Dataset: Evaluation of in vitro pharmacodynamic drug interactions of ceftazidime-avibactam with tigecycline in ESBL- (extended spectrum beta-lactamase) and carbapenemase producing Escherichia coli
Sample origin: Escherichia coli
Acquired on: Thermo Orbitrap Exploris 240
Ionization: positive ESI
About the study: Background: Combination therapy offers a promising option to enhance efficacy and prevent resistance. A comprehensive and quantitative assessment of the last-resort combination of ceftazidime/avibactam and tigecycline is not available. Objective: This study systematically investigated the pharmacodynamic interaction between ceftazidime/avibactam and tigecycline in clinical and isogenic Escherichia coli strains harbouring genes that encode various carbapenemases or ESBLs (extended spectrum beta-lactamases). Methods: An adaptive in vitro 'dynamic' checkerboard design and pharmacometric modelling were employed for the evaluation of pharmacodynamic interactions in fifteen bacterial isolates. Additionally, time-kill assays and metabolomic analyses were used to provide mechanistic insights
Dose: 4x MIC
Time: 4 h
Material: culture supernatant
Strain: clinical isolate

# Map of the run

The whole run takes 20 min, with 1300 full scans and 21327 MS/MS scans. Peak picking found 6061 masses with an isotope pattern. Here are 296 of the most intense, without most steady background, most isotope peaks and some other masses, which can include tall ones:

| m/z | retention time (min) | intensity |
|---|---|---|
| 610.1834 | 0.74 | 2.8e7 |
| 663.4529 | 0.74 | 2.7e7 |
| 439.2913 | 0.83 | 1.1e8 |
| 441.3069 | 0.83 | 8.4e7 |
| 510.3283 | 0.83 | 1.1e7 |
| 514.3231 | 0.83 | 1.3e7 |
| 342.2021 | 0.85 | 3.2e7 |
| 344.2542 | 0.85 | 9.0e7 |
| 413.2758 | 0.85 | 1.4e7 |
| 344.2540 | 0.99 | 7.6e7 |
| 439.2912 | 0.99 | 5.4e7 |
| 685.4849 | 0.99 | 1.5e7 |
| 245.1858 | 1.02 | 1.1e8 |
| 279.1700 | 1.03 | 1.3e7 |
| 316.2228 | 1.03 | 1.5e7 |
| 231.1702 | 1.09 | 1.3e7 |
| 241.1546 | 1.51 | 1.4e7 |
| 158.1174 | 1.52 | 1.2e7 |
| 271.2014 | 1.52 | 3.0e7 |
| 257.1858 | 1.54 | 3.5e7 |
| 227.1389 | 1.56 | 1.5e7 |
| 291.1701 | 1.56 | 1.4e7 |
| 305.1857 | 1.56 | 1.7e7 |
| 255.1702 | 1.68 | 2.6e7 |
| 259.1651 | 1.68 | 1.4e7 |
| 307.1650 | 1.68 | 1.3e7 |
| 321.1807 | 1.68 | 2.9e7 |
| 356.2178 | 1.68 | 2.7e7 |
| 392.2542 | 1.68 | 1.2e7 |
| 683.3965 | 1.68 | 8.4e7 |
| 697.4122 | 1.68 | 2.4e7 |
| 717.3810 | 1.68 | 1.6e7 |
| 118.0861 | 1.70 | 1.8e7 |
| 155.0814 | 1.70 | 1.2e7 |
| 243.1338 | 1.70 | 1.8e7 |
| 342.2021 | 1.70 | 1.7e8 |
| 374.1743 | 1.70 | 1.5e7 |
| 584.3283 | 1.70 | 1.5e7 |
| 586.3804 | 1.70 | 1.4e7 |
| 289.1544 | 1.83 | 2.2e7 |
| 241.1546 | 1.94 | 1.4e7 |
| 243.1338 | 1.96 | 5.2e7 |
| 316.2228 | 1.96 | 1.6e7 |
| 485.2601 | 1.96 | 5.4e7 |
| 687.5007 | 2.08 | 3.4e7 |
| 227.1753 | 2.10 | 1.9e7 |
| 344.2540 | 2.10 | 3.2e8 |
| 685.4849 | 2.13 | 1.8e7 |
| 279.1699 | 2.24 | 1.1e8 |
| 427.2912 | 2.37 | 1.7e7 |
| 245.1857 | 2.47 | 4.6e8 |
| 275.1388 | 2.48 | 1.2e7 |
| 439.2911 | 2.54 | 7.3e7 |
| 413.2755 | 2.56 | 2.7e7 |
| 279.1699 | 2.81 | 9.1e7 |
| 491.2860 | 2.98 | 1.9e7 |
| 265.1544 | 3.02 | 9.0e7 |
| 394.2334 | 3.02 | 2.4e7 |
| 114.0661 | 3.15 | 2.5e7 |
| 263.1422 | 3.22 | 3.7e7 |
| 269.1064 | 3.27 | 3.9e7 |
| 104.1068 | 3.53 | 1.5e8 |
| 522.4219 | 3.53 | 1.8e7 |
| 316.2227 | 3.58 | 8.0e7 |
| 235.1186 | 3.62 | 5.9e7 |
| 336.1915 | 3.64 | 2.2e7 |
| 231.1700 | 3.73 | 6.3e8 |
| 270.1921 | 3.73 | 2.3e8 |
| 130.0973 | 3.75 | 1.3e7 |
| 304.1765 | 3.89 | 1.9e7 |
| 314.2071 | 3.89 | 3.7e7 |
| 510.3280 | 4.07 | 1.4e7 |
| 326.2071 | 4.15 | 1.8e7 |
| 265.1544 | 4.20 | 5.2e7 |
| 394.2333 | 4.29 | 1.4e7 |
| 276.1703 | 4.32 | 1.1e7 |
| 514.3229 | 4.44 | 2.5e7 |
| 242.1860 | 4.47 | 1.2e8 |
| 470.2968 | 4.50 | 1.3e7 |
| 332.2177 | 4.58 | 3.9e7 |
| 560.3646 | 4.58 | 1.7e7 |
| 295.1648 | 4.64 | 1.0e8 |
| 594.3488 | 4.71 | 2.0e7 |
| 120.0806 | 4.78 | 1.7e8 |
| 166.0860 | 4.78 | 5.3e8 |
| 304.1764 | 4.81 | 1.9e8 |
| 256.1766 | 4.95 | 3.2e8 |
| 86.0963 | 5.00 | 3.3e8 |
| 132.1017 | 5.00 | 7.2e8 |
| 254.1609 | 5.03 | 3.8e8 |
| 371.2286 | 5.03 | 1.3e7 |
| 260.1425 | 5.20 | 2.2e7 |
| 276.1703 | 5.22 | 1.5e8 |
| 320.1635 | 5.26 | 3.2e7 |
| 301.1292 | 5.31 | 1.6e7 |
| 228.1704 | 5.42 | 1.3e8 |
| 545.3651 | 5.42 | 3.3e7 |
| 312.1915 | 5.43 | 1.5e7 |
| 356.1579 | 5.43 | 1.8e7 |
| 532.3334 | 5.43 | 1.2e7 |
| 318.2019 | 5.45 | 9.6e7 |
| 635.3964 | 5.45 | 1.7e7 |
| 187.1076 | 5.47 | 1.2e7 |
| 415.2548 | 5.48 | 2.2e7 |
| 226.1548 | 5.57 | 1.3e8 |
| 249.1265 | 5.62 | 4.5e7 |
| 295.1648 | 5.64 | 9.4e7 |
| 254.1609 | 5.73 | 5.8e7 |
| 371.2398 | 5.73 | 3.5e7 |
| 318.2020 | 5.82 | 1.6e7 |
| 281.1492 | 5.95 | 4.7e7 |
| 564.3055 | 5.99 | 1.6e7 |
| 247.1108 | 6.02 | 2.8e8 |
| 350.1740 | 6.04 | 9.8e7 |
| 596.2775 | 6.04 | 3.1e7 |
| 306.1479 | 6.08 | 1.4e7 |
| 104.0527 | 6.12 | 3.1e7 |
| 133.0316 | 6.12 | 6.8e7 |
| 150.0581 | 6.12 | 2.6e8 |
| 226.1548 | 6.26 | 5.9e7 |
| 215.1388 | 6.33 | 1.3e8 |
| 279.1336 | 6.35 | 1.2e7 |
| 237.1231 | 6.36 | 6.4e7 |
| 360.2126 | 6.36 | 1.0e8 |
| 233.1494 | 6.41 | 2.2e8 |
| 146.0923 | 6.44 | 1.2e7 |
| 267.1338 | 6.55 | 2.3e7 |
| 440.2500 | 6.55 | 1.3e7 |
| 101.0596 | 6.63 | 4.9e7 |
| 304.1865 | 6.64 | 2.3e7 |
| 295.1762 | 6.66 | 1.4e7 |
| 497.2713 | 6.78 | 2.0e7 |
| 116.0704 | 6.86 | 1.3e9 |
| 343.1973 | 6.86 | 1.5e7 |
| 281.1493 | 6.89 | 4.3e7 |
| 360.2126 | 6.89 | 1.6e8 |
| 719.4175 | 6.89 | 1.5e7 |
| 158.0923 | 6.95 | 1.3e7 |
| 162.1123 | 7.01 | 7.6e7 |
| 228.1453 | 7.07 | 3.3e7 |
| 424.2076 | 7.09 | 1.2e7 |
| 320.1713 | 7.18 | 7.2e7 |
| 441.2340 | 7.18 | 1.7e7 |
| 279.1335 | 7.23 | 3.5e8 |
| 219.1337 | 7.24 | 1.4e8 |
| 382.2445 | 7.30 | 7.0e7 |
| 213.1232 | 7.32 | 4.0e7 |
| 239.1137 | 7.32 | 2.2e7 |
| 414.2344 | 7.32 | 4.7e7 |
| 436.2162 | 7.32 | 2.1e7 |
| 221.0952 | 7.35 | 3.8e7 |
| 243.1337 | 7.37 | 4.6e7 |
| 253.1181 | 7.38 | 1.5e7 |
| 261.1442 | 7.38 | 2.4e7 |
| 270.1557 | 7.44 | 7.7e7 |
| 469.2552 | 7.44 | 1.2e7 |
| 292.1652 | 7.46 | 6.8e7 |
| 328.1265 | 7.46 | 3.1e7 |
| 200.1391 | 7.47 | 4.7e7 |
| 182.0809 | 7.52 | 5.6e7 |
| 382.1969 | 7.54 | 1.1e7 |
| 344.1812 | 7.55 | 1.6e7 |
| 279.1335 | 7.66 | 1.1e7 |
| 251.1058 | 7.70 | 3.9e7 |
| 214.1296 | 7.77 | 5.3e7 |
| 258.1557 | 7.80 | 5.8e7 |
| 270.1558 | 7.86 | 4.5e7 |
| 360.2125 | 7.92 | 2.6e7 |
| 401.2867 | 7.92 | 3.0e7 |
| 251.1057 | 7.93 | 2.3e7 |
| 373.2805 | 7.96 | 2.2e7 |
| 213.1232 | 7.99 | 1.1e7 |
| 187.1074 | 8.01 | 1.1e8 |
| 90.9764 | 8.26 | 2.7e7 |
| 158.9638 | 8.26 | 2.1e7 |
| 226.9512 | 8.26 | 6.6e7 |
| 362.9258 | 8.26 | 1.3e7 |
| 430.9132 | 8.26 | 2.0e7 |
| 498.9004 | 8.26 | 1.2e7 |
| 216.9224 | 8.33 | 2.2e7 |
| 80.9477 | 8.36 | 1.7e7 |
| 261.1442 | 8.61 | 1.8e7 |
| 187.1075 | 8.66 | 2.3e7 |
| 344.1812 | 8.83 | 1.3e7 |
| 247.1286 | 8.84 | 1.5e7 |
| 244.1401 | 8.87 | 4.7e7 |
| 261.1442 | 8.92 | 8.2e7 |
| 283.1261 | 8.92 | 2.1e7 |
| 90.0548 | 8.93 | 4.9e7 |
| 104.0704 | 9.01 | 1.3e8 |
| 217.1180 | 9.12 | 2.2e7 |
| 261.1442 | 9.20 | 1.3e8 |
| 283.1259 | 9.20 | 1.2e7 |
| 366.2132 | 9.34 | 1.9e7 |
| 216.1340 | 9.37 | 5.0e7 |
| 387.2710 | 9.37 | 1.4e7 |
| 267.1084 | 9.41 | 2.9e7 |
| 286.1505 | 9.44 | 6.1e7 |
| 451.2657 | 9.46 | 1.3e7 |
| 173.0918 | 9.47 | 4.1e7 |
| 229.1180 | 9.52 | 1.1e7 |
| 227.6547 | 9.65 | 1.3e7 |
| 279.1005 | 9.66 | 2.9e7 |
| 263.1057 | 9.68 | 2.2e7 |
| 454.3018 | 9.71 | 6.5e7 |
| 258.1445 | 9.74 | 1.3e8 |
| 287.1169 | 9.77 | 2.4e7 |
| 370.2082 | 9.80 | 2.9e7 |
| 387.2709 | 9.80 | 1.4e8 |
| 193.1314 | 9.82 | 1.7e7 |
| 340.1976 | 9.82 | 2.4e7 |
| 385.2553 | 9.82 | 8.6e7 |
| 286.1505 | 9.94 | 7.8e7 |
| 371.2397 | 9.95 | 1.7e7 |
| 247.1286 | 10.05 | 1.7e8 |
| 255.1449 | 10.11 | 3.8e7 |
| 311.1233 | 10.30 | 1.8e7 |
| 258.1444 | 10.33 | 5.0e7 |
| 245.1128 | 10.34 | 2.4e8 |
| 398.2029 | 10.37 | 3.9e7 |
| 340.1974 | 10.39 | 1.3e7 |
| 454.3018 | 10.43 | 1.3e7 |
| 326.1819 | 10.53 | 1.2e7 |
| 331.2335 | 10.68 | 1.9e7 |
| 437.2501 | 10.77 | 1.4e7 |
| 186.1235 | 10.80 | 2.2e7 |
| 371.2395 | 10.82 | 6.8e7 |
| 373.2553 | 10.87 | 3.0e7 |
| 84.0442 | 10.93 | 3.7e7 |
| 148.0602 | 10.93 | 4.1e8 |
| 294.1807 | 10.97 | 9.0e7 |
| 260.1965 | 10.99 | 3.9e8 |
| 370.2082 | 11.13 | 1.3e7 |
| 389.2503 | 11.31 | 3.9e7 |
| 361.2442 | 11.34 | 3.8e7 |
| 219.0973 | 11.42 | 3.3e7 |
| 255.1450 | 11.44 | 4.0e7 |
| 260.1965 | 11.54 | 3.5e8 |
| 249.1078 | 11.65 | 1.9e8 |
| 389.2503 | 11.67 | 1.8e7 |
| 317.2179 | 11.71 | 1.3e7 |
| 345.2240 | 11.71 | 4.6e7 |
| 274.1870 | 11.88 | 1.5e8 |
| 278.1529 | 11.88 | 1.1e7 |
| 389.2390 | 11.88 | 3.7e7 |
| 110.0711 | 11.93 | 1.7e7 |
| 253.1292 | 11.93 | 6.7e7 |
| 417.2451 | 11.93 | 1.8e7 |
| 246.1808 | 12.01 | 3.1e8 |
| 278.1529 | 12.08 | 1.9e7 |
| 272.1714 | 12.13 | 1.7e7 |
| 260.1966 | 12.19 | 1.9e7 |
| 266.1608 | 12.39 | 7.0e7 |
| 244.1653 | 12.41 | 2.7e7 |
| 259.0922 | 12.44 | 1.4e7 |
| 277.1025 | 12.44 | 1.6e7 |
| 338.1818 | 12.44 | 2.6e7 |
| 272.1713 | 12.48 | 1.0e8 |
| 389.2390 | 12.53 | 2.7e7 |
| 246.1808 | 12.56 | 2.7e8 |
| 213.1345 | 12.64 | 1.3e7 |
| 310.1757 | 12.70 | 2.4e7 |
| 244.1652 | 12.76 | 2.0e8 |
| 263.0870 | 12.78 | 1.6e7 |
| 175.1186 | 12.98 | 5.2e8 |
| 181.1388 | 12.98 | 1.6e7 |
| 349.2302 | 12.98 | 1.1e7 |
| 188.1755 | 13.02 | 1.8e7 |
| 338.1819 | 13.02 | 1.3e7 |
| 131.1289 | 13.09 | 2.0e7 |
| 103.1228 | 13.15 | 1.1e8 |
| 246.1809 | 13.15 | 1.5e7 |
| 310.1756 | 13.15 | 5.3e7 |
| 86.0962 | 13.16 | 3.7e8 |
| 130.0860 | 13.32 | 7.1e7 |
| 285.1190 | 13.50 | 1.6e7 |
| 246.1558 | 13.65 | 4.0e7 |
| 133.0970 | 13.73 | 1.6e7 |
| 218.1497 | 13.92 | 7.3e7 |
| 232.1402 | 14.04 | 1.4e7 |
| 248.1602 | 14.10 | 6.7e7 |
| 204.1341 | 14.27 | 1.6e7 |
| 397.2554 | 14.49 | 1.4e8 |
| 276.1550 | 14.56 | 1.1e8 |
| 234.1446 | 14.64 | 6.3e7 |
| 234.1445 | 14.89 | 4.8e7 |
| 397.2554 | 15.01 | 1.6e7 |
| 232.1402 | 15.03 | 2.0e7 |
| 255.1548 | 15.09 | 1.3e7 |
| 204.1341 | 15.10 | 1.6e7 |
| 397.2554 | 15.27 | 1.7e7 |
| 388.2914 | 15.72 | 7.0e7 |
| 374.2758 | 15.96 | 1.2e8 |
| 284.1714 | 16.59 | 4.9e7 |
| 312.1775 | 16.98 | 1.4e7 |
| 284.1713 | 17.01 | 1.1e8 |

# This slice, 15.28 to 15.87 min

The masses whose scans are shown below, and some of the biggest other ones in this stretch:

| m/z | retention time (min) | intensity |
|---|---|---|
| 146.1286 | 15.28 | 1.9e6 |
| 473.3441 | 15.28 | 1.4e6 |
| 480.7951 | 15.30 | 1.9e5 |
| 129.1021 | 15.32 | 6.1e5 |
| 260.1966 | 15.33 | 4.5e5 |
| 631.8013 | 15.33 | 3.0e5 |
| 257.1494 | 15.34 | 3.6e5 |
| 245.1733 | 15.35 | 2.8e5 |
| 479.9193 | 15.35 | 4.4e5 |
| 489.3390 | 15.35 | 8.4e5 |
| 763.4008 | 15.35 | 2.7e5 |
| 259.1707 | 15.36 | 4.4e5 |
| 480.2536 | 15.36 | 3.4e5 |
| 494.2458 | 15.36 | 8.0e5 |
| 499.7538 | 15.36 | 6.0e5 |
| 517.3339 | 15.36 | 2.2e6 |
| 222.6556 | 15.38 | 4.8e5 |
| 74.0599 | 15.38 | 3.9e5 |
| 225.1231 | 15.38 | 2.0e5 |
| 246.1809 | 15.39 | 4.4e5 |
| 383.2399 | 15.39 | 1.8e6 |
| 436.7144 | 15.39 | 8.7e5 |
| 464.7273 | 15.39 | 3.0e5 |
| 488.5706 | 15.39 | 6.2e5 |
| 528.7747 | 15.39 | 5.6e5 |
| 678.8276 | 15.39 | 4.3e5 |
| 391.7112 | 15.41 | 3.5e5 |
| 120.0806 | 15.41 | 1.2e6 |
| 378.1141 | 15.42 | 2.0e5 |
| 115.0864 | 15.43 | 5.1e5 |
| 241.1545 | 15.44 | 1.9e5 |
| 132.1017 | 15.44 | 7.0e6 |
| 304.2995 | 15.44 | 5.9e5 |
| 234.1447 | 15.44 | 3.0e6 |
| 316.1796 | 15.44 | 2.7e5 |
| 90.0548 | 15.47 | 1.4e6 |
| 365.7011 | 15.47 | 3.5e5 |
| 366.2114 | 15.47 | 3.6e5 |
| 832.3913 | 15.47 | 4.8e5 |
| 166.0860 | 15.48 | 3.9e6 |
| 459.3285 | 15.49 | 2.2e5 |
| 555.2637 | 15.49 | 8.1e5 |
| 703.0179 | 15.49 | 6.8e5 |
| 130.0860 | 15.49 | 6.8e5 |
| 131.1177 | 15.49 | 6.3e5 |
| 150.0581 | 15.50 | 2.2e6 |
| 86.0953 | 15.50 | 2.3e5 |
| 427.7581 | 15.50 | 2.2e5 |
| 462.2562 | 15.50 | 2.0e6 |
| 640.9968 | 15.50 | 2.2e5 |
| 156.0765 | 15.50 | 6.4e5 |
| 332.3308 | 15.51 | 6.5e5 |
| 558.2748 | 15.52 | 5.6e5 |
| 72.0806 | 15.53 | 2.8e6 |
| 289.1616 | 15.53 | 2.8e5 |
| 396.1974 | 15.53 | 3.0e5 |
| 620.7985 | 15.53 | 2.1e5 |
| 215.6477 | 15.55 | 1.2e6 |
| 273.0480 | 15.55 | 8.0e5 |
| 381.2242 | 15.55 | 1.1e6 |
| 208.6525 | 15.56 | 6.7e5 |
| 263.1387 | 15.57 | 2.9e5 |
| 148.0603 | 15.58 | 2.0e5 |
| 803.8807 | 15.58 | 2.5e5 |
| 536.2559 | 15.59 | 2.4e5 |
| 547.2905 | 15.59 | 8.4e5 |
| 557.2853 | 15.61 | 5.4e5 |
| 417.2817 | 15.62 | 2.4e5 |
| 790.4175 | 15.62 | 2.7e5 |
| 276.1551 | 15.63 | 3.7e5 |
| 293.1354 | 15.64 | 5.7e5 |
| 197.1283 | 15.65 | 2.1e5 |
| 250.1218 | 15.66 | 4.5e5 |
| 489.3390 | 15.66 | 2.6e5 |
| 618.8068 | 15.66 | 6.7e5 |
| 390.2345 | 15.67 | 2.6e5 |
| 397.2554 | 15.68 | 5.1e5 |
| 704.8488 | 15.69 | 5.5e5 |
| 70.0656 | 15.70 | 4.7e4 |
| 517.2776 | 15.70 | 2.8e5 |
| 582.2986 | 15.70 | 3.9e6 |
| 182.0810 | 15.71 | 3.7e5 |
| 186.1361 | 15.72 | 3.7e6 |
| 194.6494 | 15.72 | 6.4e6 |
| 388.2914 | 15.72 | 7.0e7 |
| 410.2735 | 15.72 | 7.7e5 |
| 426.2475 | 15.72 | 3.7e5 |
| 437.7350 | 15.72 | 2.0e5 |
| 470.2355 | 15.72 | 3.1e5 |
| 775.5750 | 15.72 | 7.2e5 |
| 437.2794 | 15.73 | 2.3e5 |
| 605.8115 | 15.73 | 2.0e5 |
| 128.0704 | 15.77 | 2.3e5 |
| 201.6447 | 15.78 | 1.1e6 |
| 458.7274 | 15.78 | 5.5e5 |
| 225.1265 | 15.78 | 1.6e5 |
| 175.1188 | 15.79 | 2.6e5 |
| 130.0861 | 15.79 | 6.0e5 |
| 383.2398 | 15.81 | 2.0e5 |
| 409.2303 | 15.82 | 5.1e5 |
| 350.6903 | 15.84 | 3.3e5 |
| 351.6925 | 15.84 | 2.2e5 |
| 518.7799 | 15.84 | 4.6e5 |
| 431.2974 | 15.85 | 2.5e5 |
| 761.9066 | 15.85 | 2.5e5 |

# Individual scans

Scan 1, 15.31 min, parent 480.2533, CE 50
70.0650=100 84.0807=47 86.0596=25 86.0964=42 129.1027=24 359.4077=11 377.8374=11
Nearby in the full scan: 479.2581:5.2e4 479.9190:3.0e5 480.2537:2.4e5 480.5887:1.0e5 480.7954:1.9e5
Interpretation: Formula candidates: C32H34NO3+, score 0.53. Top candidate: [M+H]+ of C32H33NO3. If C32H34NO3+: assigned product ions: 86.0964 C5H12N+, 86.0596 C4H8NO+, 84.0807 C5H10N+, 70.0650 C4H8N+. The spectrum may be mixed.

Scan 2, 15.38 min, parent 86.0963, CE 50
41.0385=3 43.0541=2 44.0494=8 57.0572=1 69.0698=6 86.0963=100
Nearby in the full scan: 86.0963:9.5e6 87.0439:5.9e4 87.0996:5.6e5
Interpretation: Ion formula C5H12N+; adduct and structure open. Confidence 1.00.
Annotated peaks:
  41.0385: C3H5+
  43.0541: C3H7+
  44.0494: C2H6N+
  69.0698: C5H9+
  86.0963: precursor

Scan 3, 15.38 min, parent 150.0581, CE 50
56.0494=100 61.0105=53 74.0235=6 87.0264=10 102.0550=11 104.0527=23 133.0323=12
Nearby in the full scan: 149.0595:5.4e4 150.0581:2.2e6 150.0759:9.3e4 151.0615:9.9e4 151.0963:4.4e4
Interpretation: Putatively Methionine (C5H11NO2S, [M+H]+): CSCCC(N)C(=O)O. Belongs to Carboxylic acids and derivatives.
Annotated peaks:
  56.0494: C3H6N+
  61.0105: C2H5S+
  74.0235: C2H4NO2+
  87.0264: C4H7S+
  102.0550: C4H8NO2+
  104.0527: C4H10NS+
  133.0323: C5H9O2S+

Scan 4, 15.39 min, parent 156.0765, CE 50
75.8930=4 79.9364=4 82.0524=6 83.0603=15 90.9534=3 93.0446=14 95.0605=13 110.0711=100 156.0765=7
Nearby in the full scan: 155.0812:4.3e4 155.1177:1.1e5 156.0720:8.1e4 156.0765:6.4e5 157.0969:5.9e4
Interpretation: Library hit: histidine; C6H9N3O2; [M+H]+; NC(Cc1cnc[nH]1)C(=O)O. (Organic acids and derivatives > Carboxylic acids and derivatives).
Annotated peaks:
  83.0603: C4H7N2+ (*Cc1cnc[nH]1)
  93.0446: C5H5N2+
  95.0605: C5H7N2+
  110.0711: C5H8N3+ histidine immonium
  156.0765: precursor

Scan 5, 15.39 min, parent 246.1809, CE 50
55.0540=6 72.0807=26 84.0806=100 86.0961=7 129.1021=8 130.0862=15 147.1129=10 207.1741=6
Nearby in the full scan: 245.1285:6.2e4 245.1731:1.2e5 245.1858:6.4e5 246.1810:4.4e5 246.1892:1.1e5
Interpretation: Ion C11H24N3O3+, likely [M+H]+ of C11H23N3O3; structure open. Confidence 0.99. Class: Carboxylic acids and derivatives.
Annotated peaks:
  55.0540: C4H7+
  72.0807: C4H10N+
  84.0806: C5H10N+
  86.0961: C5H12N+
  129.1021: C6H13N2O+
  130.0862: C6H12NO2+
  147.1129: C6H15N2O2+

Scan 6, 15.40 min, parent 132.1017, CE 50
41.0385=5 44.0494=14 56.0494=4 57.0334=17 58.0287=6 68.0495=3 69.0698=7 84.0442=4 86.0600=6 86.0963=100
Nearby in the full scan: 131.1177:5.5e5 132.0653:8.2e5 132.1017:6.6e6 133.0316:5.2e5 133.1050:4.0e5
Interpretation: Tentative: Leucine (C6H13NO2, [M+H]+), CC(C)CC(N)C(=O)O, or a close isomer. Ambiguous: Norleucine (CCCCC(N)C(=O)O) fits too. (Carboxylic acids and derivatives).
Annotated peaks:
  41.0385: C3H5+
  44.0494: C2H6N+
  69.0698: C5H9+
  86.0963: C5H12N+

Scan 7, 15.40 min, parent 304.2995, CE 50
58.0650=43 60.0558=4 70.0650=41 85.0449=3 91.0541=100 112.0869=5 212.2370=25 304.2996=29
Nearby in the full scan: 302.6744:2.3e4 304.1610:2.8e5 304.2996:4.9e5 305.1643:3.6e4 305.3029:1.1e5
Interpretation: Ion formula C21H38N+; adduct and structure open. Confidence 1.00. Class: Benzene and substituted derivatives.
Annotated peaks:
  58.0650: C3H8N+
  70.0650: C4H8N+
  91.0541: C7H7+
  212.2370: C14H30N+
  304.2996: precursor

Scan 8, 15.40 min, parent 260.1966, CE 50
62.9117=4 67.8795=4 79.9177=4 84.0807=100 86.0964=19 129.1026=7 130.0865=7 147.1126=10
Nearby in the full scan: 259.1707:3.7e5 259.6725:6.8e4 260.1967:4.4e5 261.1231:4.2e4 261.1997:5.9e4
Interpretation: [M+H]+, C12H25N3O3, CC(C)CC(NC(=O)C(N)CCCCN)C(=O)O, H-Lys-Leu-OH [level 2] The isomer Lysyl-Isoleucine (CCC(C)C(NC(=O)C(N)CCCCN)C(=O)O) fits about as well. (Organic acids and derivatives > Carboxylic acids and derivatives).
Annotated peaks:
  84.0807: C5H10N+
  86.0964: C5H12N+
  129.1026: C6H13N2O+
  130.0865: C6H12NO2+
  147.1126: C6H15N2O2+

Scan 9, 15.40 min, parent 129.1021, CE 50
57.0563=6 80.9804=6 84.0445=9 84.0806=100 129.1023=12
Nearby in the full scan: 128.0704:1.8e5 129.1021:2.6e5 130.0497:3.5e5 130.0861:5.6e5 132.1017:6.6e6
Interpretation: Ion formula C6H13N2O+; adduct and structure open. Confidence 1.00. Class: Carboxylic acids and derivatives. May be an in-source fragment.
Annotated peaks:
  84.0445: C4H6NO+
  84.0806: C5H10N+
  129.1023: precursor

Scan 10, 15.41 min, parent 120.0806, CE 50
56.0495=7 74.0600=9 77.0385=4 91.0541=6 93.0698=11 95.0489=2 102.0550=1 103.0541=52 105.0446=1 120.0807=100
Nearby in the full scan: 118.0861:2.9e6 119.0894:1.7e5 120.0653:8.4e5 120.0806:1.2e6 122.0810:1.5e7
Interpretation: Ion formula C8H10N+; adduct and structure open. May be an in-source fragment. Confidence 1.00.
Annotated peaks:
  56.0495: C3H6N+
  77.0385: C6H5+
  91.0541: C7H7+
  93.0698: C7H9+
  103.0541: C8H7+
  120.0807: precursor

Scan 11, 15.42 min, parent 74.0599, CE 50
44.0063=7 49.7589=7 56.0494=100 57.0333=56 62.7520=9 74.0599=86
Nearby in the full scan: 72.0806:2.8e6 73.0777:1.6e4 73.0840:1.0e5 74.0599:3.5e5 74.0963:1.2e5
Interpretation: Ion C3H8NO+, likely [M+H]+ of C3H7NO; structure open. Confidence 0.72.
Chance of each structure for C3H7NO [M+H]+:
  2-aminoprop-2-en-1-ol, C=C(N)CO (0.28)
  Propanamide, CCC(N)=O (0.12)
  N-Methylacetamide, CNC(C)=O (0.09)
  something else (0.51)
Annotated peaks:
  56.0494: C3H6N+
  57.0333: C3H5O+
  74.0599: precursor

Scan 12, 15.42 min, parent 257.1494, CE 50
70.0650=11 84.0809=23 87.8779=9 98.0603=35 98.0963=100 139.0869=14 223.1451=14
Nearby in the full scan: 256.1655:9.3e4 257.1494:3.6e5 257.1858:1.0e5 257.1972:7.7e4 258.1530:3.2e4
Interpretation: Best ion formula, uncertain: C12H21N2O4+. Confidence 0.71.
Annotated peaks:
  70.0650: C4H8N+
  84.0809: C5H10N+
  98.0603: C5H8NO+
  98.0963: C6H12N+
  139.0869: C7H11N2O+

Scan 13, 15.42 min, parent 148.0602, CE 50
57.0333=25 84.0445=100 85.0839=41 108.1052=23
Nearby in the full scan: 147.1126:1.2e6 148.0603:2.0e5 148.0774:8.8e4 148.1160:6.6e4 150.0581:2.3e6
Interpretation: Ion formula C5H10NO4+; adduct and structure open. May be an in-source fragment. Confidence 1.00.
Annotated peaks:
  57.0333: C3H5O+
  84.0445: C4H6NO+

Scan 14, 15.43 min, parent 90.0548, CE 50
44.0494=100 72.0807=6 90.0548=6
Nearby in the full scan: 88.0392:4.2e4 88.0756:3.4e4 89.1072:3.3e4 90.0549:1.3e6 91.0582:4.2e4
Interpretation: Tentatively Alanine, CC(N)C(=O)O (C3H7NO2, [M+H]+). Confidence 0.51. Class: Carboxylic acids and derivatives.
Chance of each structure for C3H7NO2 [M+H]+:
  Alanine, CC(N)C(=O)O (0.51)
  Sarcosine, CNCC(=O)O (0.13)
  something else (0.36)
Annotated peaks:
  44.0494: C2H6N+
  90.0548: precursor

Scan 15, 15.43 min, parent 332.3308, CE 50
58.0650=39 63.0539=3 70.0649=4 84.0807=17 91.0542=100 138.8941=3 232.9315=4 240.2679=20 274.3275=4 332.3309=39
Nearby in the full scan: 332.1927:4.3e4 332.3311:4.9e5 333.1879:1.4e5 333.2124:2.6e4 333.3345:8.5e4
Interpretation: Ion formula C23H42N+; adduct and structure open. Confidence 1.00. Class: Benzene and substituted derivatives.
Annotated peaks:
  58.0650: C3H8N+
  70.0649: C4H8N+
  84.0807: C5H10N+
  91.0542: C7H7+
  240.2679: C16H34N+
  332.3309: precursor

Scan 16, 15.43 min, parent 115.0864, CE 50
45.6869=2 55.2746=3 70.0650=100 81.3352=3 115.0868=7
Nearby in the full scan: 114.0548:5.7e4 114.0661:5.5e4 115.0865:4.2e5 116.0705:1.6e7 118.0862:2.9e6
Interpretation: Ion formula C5H11N2O+; adduct and structure open. Confidence 0.98. Class: Carboxylic acids and derivatives. A better scan would help confirm this.
Annotated peaks:
  70.0650: C4H8N+
  115.0868: precursor

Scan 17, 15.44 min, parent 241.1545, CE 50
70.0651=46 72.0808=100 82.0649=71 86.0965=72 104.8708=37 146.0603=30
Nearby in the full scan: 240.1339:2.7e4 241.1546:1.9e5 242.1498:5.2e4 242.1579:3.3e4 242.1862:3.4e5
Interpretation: Ion formula C12H21N2O3+; adduct and structure open. Confidence 1.00. Class: Carboxylic acids and derivatives.
Annotated peaks:
  70.0651: C4H8N+
  72.0808: C4H10N+
  82.0649: C5H8N+
  86.0965: C5H12N+
  146.0603: C9H8NO+

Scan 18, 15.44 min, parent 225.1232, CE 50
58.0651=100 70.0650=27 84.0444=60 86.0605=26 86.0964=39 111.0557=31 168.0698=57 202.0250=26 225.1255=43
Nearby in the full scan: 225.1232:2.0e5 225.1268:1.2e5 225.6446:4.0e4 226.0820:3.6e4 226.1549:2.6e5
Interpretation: Ion formula C11H17N2O3+; adduct and structure open. Confidence 0.99.
Annotated peaks:
  58.0651: C3H8N+
  70.0650: C4H8N+
  84.0444: C4H6NO+
  86.0605: C4H8NO+
  86.0964: C5H12N+
  111.0557: C5H7N2O+
  225.1255: precursor

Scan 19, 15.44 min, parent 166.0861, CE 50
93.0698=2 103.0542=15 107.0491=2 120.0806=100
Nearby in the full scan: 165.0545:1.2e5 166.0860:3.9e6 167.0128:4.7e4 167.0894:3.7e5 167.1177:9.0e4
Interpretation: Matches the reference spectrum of Phenylalanine. Formula C9H11NO2, ion [M+H]+, structure NC(Cc1ccccc1)C(=O)O. (Organic acids and derivatives / Carboxylic acids and derivatives).
Annotated peaks:
  93.0698: C7H9+
  103.0542: C8H7+
  107.0491: C7H7O+
  120.0806: C8H10N+

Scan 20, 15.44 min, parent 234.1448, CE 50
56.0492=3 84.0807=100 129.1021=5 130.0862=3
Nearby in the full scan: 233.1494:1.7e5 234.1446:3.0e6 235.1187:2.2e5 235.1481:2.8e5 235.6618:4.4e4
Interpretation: Likely Seryl-lysine, NCCCCC(NC(=O)C(N)CO)C(=O)O or a close isomer (C9H19N3O4, [M+H]+). Confidence 0.76. Class: Carboxylic acids and derivatives.
Annotated peaks:
  84.0807: C5H10N+
  129.1021: C6H13N2O+

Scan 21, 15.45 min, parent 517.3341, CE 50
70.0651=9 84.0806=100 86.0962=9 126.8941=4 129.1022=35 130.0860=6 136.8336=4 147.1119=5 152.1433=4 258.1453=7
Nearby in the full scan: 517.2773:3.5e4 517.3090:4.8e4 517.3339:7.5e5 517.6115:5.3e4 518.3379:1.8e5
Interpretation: Ion C23H45N6O7+, likely [M+H]+ of C23H44N6O7; structure open. Confidence 0.98. Class: Polypeptides.
Annotated peaks:
  70.0651: C4H8N+
  84.0806: C5H10N+
  86.0962: C5H12N+
  129.1022: C6H13N2O+
  130.0860: C6H12NO2+
  147.1119: C6H15N2O2+
  258.1453: C11H20N3O4+

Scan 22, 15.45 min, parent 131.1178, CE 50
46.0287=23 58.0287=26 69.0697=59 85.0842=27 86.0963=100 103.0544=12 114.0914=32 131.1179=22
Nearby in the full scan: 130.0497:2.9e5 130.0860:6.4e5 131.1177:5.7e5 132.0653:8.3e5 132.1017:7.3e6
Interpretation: Ion C6H15N2O+, likely [M+H]+ of C6H14N2O; structure open. Confidence 0.97. Class: Carboxylic acids and derivatives.
Chance of each structure for C6H14N2O [M+H]+:
  N-(5-aminopentyl)formamide, NCCCCCNC=O (0.45)
  something else (0.55)
Annotated peaks:
  46.0287: CH4NO+
  58.0287: C2H4NO+
  69.0697: C5H9+
  86.0963: C5H12N+
  114.0914: C6H12NO+
  131.1179: precursor

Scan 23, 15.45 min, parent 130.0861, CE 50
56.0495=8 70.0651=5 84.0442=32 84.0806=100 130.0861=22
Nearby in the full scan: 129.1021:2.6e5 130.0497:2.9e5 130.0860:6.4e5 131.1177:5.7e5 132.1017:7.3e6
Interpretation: Ion formula C6H12NO2+; adduct and structure open. Confidence 1.00. Class: Carboxylic acids and derivatives. May be an in-source fragment.
Annotated peaks:
  56.0495: C3H6N+
  70.0651: C4H8N+
  84.0442: C4H6NO+
  84.0806: C5H10N+
  130.0861: precursor

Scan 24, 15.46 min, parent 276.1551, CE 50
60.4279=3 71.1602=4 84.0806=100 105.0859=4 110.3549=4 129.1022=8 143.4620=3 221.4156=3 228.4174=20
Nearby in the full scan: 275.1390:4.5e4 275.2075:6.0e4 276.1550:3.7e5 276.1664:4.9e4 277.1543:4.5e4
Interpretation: Best ion formula, uncertain: C11H22N3O5+. Confidence 0.59. Class: Carboxylic acids and derivatives.
Chance of each structure for C11H21N3O5 [M+H]+:
  lysylglutamic acid, NCCCCC(N)C(=O)NC(CCC(=O)O)C(=O)O (0.06)
  gamma-Glutamyllysine, NCCCCC(NC(=O)CCC(N)C(=O)O)C(=O)O (0.06)
  something else (0.88)
Annotated peaks:
  84.0806: C5H10N+
  129.1022: C6H13N2O+

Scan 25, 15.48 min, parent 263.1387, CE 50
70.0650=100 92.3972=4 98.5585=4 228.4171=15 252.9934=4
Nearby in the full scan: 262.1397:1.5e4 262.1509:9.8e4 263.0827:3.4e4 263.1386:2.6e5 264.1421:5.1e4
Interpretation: Ion C14H19N2O3+, likely [M+H]+ of C14H18N2O3; structure open. A better scan would help confirm this. Confidence 0.91.
Chance of each structure for C14H18N2O3 [M+H]+:
  Prolylyphenylalanine, O=C(O)C(Cc1ccccc1)NC(=O)C1CCCN1 (0.29)
  something else (0.71)
Annotated peaks:
  70.0650: C4H8N+

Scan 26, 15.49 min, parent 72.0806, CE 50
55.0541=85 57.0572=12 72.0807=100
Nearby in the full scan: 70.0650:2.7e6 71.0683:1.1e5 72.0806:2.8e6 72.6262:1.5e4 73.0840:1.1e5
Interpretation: Ion formula C4H10N+; adduct and structure open. Confidence 1.00.
Annotated peaks:
  55.0541: C4H7+
  72.0807: precursor

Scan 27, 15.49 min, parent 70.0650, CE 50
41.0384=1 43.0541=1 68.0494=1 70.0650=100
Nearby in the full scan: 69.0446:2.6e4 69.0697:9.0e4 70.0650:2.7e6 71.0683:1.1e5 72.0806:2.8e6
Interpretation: Ion formula C4H8N+; adduct and structure open. May be an in-source fragment. Confidence 0.99.
Annotated peaks:
  41.0384: C3H5+
  43.0541: C3H7+
  70.0650: precursor

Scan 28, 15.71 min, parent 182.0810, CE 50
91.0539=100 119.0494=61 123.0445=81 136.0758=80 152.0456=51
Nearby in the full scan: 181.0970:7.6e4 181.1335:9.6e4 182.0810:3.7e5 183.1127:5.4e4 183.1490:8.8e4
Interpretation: [M+H]+ of C9H11NO3; a weak lead is Tyrosine, NC(Cc1ccc(O)cc1)C(=O)O or something close to it. Confidence 0.53.
Chance of each structure for C9H11NO3 [M+H]+:
  Tyrosine, NC(Cc1ccc(O)cc1)C(=O)O (0.37)
  3-Hydroxyphenylalanine, NC(Cc1cccc(O)c1)C(=O)O (0.05)
  o-Tyrosine, NC(Cc1ccccc1O)C(=O)O (0.03)
  something else (0.55)
Annotated peaks:
  91.0539: C7H7+
  119.0494: C8H7O+
  123.0445: C7H7O2+
  136.0758: C8H10NO+

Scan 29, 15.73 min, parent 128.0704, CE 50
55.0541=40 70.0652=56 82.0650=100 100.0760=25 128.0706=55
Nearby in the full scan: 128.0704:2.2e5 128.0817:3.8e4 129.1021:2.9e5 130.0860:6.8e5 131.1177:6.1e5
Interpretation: Ion C6H10NO2+, likely [M+H]+ of C6H9NO2; structure open. Confidence 0.88.
Annotated peaks:
  55.0541: C4H7+
  70.0652: C4H8N+
  82.0650: C5H8N+
  100.0760: C5H10NO+
  128.0706: precursor

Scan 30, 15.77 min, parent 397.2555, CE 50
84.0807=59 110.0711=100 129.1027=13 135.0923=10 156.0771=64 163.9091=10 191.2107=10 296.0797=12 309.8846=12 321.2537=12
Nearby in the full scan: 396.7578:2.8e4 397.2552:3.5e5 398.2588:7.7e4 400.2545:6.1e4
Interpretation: [M+H]+ of C18H32N6O4; a weak lead is CC(C)CC(NC(=O)C(N)CCCCN)C(=O)NC(Cc1cnc[nH]1)C(=O)O or something close to it. Confidence 0.52. Class: Polypeptides.
Chance of each structure for C18H32N6O4 [M+H]+:
  CC(C)CC(NC(=O)C(N)CCCCN)C(=O)NC(Cc1cnc[nH]1)C(=O)O (0.07)
  CCC(C)C(NC(=O)C(N)CCCCN)C(=O)NC(Cc1cnc[nH]1)C(=O)O (0.07)
  something else (0.86)
Annotated peaks:
  84.0807: C5H10N+
  110.0711: C5H8N3+
  129.1027: C6H13N2O+
  135.0923: C8H11N2+
  156.0771: C6H10N3O2+

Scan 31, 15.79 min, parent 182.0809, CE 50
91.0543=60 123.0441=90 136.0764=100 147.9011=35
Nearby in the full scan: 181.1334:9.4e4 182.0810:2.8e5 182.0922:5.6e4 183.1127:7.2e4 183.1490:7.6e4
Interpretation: [M+H]+ of C9H11NO3; a weak lead is Tyrosine, NC(Cc1ccc(O)cc1)C(=O)O or something close to it. Confidence 0.53.
Chance of each structure for C9H11NO3 [M+H]+:
  Tyrosine, NC(Cc1ccc(O)cc1)C(=O)O (0.43)
  3-Hydroxyphenylalanine, NC(Cc1cccc(O)c1)C(=O)O (0.10)
  o-Tyrosine, NC(Cc1ccccc1O)C(=O)O (0.04)
  something else (0.43)
Annotated peaks:
  91.0543: C7H7+
  123.0441: C7H7O2+
  136.0764: C8H10NO+

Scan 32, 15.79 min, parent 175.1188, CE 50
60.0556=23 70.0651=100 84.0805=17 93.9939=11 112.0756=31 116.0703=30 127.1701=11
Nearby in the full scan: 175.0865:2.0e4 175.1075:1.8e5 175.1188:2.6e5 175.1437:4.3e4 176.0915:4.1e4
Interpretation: Tentatively Arginine, NC(N)=NCCCC(N)C(=O)O (C6H14N4O2, [M+H]+). Confidence 0.70. Class: Carboxylic acids and derivatives. A better scan would help confirm this. The spectrum may be mixed.
Chance of each structure for C6H14N4O2 [M+H]+:
  Arginine, NC(N)=NCCCC(N)C(=O)O (0.70)
  something else (0.30)
Annotated peaks:
  70.0651: C4H8N+
  84.0805: C5H10N+
  116.0703: C5H10NO2+

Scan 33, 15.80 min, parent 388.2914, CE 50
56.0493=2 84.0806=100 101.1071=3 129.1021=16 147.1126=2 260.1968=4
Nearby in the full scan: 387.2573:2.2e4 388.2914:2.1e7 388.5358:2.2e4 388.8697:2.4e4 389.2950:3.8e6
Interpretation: Ion C18H38N5O4+, likely [M+H]+ of C18H37N5O4; structure open. Confidence 0.98.
Chance of each structure for C18H37N5O4 [M+H]+:
  lysylleucyllysine, CC(C)CC(NC(=O)C(N)CCCCN)C(=O)NC(CCCCN)C(=O)O (0.13)
  leucyllysyllysine, CC(C)CC(N)C(=O)NC(CCCCN)C(=O)NC(CCCCN)C(=O)O (0.04)
  lysylisoleucyllysine, CCC(C)C(NC(=O)C(N)CCCCN)C(=O)NC(CCCCN)C(=O)O (0.04)
  something else (0.79)
Annotated peaks:
  84.0806: C5H10N+
  129.1021: C6H13N2O+
  260.1968: C12H26N3O3+

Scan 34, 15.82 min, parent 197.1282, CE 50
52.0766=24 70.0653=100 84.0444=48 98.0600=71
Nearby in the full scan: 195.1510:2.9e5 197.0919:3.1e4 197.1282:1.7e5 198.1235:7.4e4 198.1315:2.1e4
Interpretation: Ion C10H17N2O2+, likely [M+H]+ of C10H16N2O2; structure open. Confidence 0.72.
Annotated peaks:
  70.0653: C4H8N+
  84.0444: C4H6NO+
  98.0600: C5H8NO+

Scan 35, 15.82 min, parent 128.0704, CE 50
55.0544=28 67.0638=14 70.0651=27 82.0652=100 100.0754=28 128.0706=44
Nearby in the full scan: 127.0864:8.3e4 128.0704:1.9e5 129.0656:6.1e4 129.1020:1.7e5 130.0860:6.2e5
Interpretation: Ion C6H10NO2+, likely [M+H]+ of C6H9NO2; structure open. Confidence 0.86.
Annotated peaks:
  55.0544: C4H7+
  70.0651: C4H8N+
  82.0652: C5H8N+
  100.0754: C5H10NO+
  128.0706: precursor

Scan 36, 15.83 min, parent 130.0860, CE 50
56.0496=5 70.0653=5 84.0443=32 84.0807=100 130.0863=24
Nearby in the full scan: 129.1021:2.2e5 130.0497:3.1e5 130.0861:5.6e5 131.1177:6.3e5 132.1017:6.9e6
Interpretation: Tentatively Pipecolic acid, O=C(O)C1CCCCN1 (C6H11NO2, [M+H]+). Confidence 0.70. Class: Carboxylic acids and derivatives.
Chance of each structure for C6H11NO2 [M+H]+:
  Pipecolic acid, O=C(O)C1CCCCN1 (0.70)
  something else (0.30)
Annotated peaks:
  56.0496: C3H6N+
  70.0653: C4H8N+
  84.0443: C4H6NO+
  84.0807: C5H10N+
  130.0863: precursor

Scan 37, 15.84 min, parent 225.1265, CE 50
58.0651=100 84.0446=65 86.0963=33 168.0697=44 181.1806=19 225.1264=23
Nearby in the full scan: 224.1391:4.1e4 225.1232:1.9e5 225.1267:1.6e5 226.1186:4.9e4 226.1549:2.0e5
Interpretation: Best ion formula, uncertain: C8H21N2O3S+. Confidence 0.60. The spectrum may be mixed.
Chance of each structure for C8H21N2O3S [M]+:
  3-aminopropyl-dimethyl-(3-sulfopropyl)azanium, C[N+](C)(CCCN)CCCS(=O)(=O)O (0.24)
  something else (0.76)
Annotated peaks:
  58.0651: C3H8N+
  84.0446: C4H6NO+
  86.0963: C5H12N+
  168.0697: C5H14NO3S+
  225.1264: precursor

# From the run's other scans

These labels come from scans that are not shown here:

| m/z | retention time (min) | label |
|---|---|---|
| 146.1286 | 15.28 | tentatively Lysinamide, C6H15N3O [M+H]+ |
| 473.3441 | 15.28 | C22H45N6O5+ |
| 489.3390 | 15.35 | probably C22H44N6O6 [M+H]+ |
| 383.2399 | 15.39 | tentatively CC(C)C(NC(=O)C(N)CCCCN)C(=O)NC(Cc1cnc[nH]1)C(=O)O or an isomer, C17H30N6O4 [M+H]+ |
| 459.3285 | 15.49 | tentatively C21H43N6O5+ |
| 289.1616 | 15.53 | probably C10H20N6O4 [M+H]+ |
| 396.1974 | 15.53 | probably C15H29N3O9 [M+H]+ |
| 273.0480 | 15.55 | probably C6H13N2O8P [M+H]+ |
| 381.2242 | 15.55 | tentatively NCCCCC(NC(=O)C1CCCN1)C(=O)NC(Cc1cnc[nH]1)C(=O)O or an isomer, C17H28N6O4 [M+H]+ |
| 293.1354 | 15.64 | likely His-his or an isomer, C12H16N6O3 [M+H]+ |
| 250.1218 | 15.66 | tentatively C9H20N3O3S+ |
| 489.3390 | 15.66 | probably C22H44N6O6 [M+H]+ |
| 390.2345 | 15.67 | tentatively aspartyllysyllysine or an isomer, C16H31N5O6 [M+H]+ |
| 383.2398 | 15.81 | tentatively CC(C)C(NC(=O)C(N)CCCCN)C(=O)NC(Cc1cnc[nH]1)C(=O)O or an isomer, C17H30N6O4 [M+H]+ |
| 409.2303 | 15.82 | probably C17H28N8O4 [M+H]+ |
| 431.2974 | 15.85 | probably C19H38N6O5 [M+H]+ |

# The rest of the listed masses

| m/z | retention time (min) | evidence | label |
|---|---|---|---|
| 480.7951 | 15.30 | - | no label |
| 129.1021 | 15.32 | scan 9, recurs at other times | C6H13N2O+ (perhaps background, or a peak's tail) |
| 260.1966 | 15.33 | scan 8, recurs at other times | putatively H-Lys-Leu-OH or an isomer, C12H25N3O3 [M+H]+ (perhaps background, or a peak's tail) |
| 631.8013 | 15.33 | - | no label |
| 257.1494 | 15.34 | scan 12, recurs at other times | tentatively C12H21N2O4+ (perhaps background, or a peak's tail) |
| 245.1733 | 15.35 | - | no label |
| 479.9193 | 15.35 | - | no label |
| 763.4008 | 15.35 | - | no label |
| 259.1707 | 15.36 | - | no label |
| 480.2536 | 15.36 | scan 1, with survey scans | probably an isotope peak of 479.9193 |
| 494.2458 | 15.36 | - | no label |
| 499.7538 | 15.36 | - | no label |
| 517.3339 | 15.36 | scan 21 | probably C23H44N6O7 [M+H]+ |
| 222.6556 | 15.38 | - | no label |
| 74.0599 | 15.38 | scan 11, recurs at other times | probably C3H7NO [M+H]+ (perhaps background, or a peak's tail) |
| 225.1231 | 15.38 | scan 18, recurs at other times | C11H17N2O3+ (perhaps background, or a peak's tail) |
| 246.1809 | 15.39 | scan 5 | probably C11H23N3O3 [M+H]+ |
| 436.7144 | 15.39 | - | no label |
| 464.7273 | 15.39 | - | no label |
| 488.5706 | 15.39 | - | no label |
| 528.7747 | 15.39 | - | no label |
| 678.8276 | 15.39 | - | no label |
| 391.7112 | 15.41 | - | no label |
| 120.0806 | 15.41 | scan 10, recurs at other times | C8H10N+ (perhaps background, or a peak's tail) |
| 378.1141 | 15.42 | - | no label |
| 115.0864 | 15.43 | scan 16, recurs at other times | probably C5H11N2O+ (perhaps background, or a peak's tail) |
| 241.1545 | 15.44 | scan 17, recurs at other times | C12H21N2O3+ (perhaps background, or a peak's tail) |
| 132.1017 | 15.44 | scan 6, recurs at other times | tentatively Leucine or an isomer, C6H13NO2 [M+H]+ (perhaps background, or a peak's tail) |
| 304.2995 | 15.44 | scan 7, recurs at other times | C21H38N+ (perhaps background, or a peak's tail) |
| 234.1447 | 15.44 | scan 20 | likely Seryl-lysine or an isomer, C9H19N3O4 [M+H]+ |
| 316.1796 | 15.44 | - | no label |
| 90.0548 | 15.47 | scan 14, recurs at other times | tentatively Alanine, C3H7NO2 [M+H]+ (perhaps background, or a peak's tail) |
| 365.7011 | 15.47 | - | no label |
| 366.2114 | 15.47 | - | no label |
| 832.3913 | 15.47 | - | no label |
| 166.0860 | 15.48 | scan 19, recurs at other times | putatively Phenylalanine, C9H11NO2 [M+H]+ (perhaps background, or a peak's tail) |
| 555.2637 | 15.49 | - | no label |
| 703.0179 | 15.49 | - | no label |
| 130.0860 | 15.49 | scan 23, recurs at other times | C6H12NO2+ (perhaps background, or a peak's tail) |
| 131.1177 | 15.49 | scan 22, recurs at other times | probably C6H14N2O [M+H]+ (perhaps background, or a peak's tail) |
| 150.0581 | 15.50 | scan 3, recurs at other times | putatively Methionine, C5H11NO2S [M+H]+ (perhaps background, or a peak's tail) |
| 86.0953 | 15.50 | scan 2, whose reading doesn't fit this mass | no label |
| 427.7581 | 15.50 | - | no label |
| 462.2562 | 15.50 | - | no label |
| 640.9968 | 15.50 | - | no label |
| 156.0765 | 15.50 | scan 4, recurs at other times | putatively histidine, C6H9N3O2 [M+H]+ (perhaps background, or a peak's tail) |
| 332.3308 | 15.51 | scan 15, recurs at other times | C23H42N+ (perhaps background, or a peak's tail) |
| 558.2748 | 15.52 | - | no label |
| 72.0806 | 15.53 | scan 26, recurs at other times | C4H10N+ (perhaps background, or a peak's tail) |
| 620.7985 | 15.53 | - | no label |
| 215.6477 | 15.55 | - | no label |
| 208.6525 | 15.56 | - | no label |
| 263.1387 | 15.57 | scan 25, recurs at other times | probably C14H18N2O3 [M+H]+ (perhaps background, or a peak's tail) |
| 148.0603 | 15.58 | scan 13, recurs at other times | C5H10NO4+ (perhaps background, or a peak's tail) |
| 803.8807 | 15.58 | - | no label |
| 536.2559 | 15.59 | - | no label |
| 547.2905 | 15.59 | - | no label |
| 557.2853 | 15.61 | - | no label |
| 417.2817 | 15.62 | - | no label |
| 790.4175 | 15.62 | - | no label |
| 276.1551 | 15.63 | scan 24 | tentatively C11H22N3O5+ |
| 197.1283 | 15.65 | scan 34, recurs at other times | probably C10H16N2O2 [M+H]+ (perhaps background, or a peak's tail) |
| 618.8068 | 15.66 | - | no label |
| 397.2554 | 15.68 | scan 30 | tentatively CC(C)CC(NC(=O)C(N)CCCCN)C(=O)NC(Cc1cnc[nH]1)C(=O)O or an isomer, C18H32N6O4 [M+H]+ |
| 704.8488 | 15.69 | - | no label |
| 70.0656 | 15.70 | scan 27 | C4H8N+ |
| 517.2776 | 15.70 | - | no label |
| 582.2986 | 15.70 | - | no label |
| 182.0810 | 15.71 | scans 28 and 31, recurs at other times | tentatively Tyrosine or an isomer, C9H11NO3 [M+H]+ (perhaps background, or a peak's tail) |
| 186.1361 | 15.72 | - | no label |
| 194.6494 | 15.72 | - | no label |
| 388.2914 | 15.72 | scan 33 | probably C18H37N5O4 [M+H]+ |
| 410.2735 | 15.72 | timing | probably [M+Na]+ of the molecule that gives 388.2914 (C18H37N5O4) |
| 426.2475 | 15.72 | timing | probably [M+K]+ of the molecule that gives 388.2914 (C18H37N5O4) |
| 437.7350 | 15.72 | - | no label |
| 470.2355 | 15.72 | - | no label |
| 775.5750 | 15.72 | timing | probably [2M+H]+ of the molecule that gives 388.2914 (C18H37N5O4) |
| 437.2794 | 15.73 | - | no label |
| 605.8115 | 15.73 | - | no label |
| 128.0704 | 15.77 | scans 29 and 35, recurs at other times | probably C6H9NO2 [M+H]+ (perhaps background, or a peak's tail) |
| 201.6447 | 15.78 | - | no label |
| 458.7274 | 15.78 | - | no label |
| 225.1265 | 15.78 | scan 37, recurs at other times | tentatively C8H21N2O3S+ (the spectrum may be mixed) (perhaps background, or a peak's tail) |
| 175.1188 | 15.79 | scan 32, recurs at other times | tentatively Arginine, C6H14N4O2 [M+H]+ (the spectrum may be mixed) (perhaps background, or a peak's tail) |
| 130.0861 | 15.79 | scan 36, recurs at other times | tentatively Pipecolic acid, C6H11NO2 [M+H]+ (perhaps background, or a peak's tail) |
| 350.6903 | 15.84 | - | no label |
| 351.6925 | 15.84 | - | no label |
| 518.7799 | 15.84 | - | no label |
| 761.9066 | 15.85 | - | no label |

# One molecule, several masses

- At 15.72 min, 4 masses probably come from one molecule, C18H37N5O4: 388.2914 [M+H]+, 410.2735 [M+Na]+, 426.2475 [M+K]+ and 775.5750 [2M+H]+.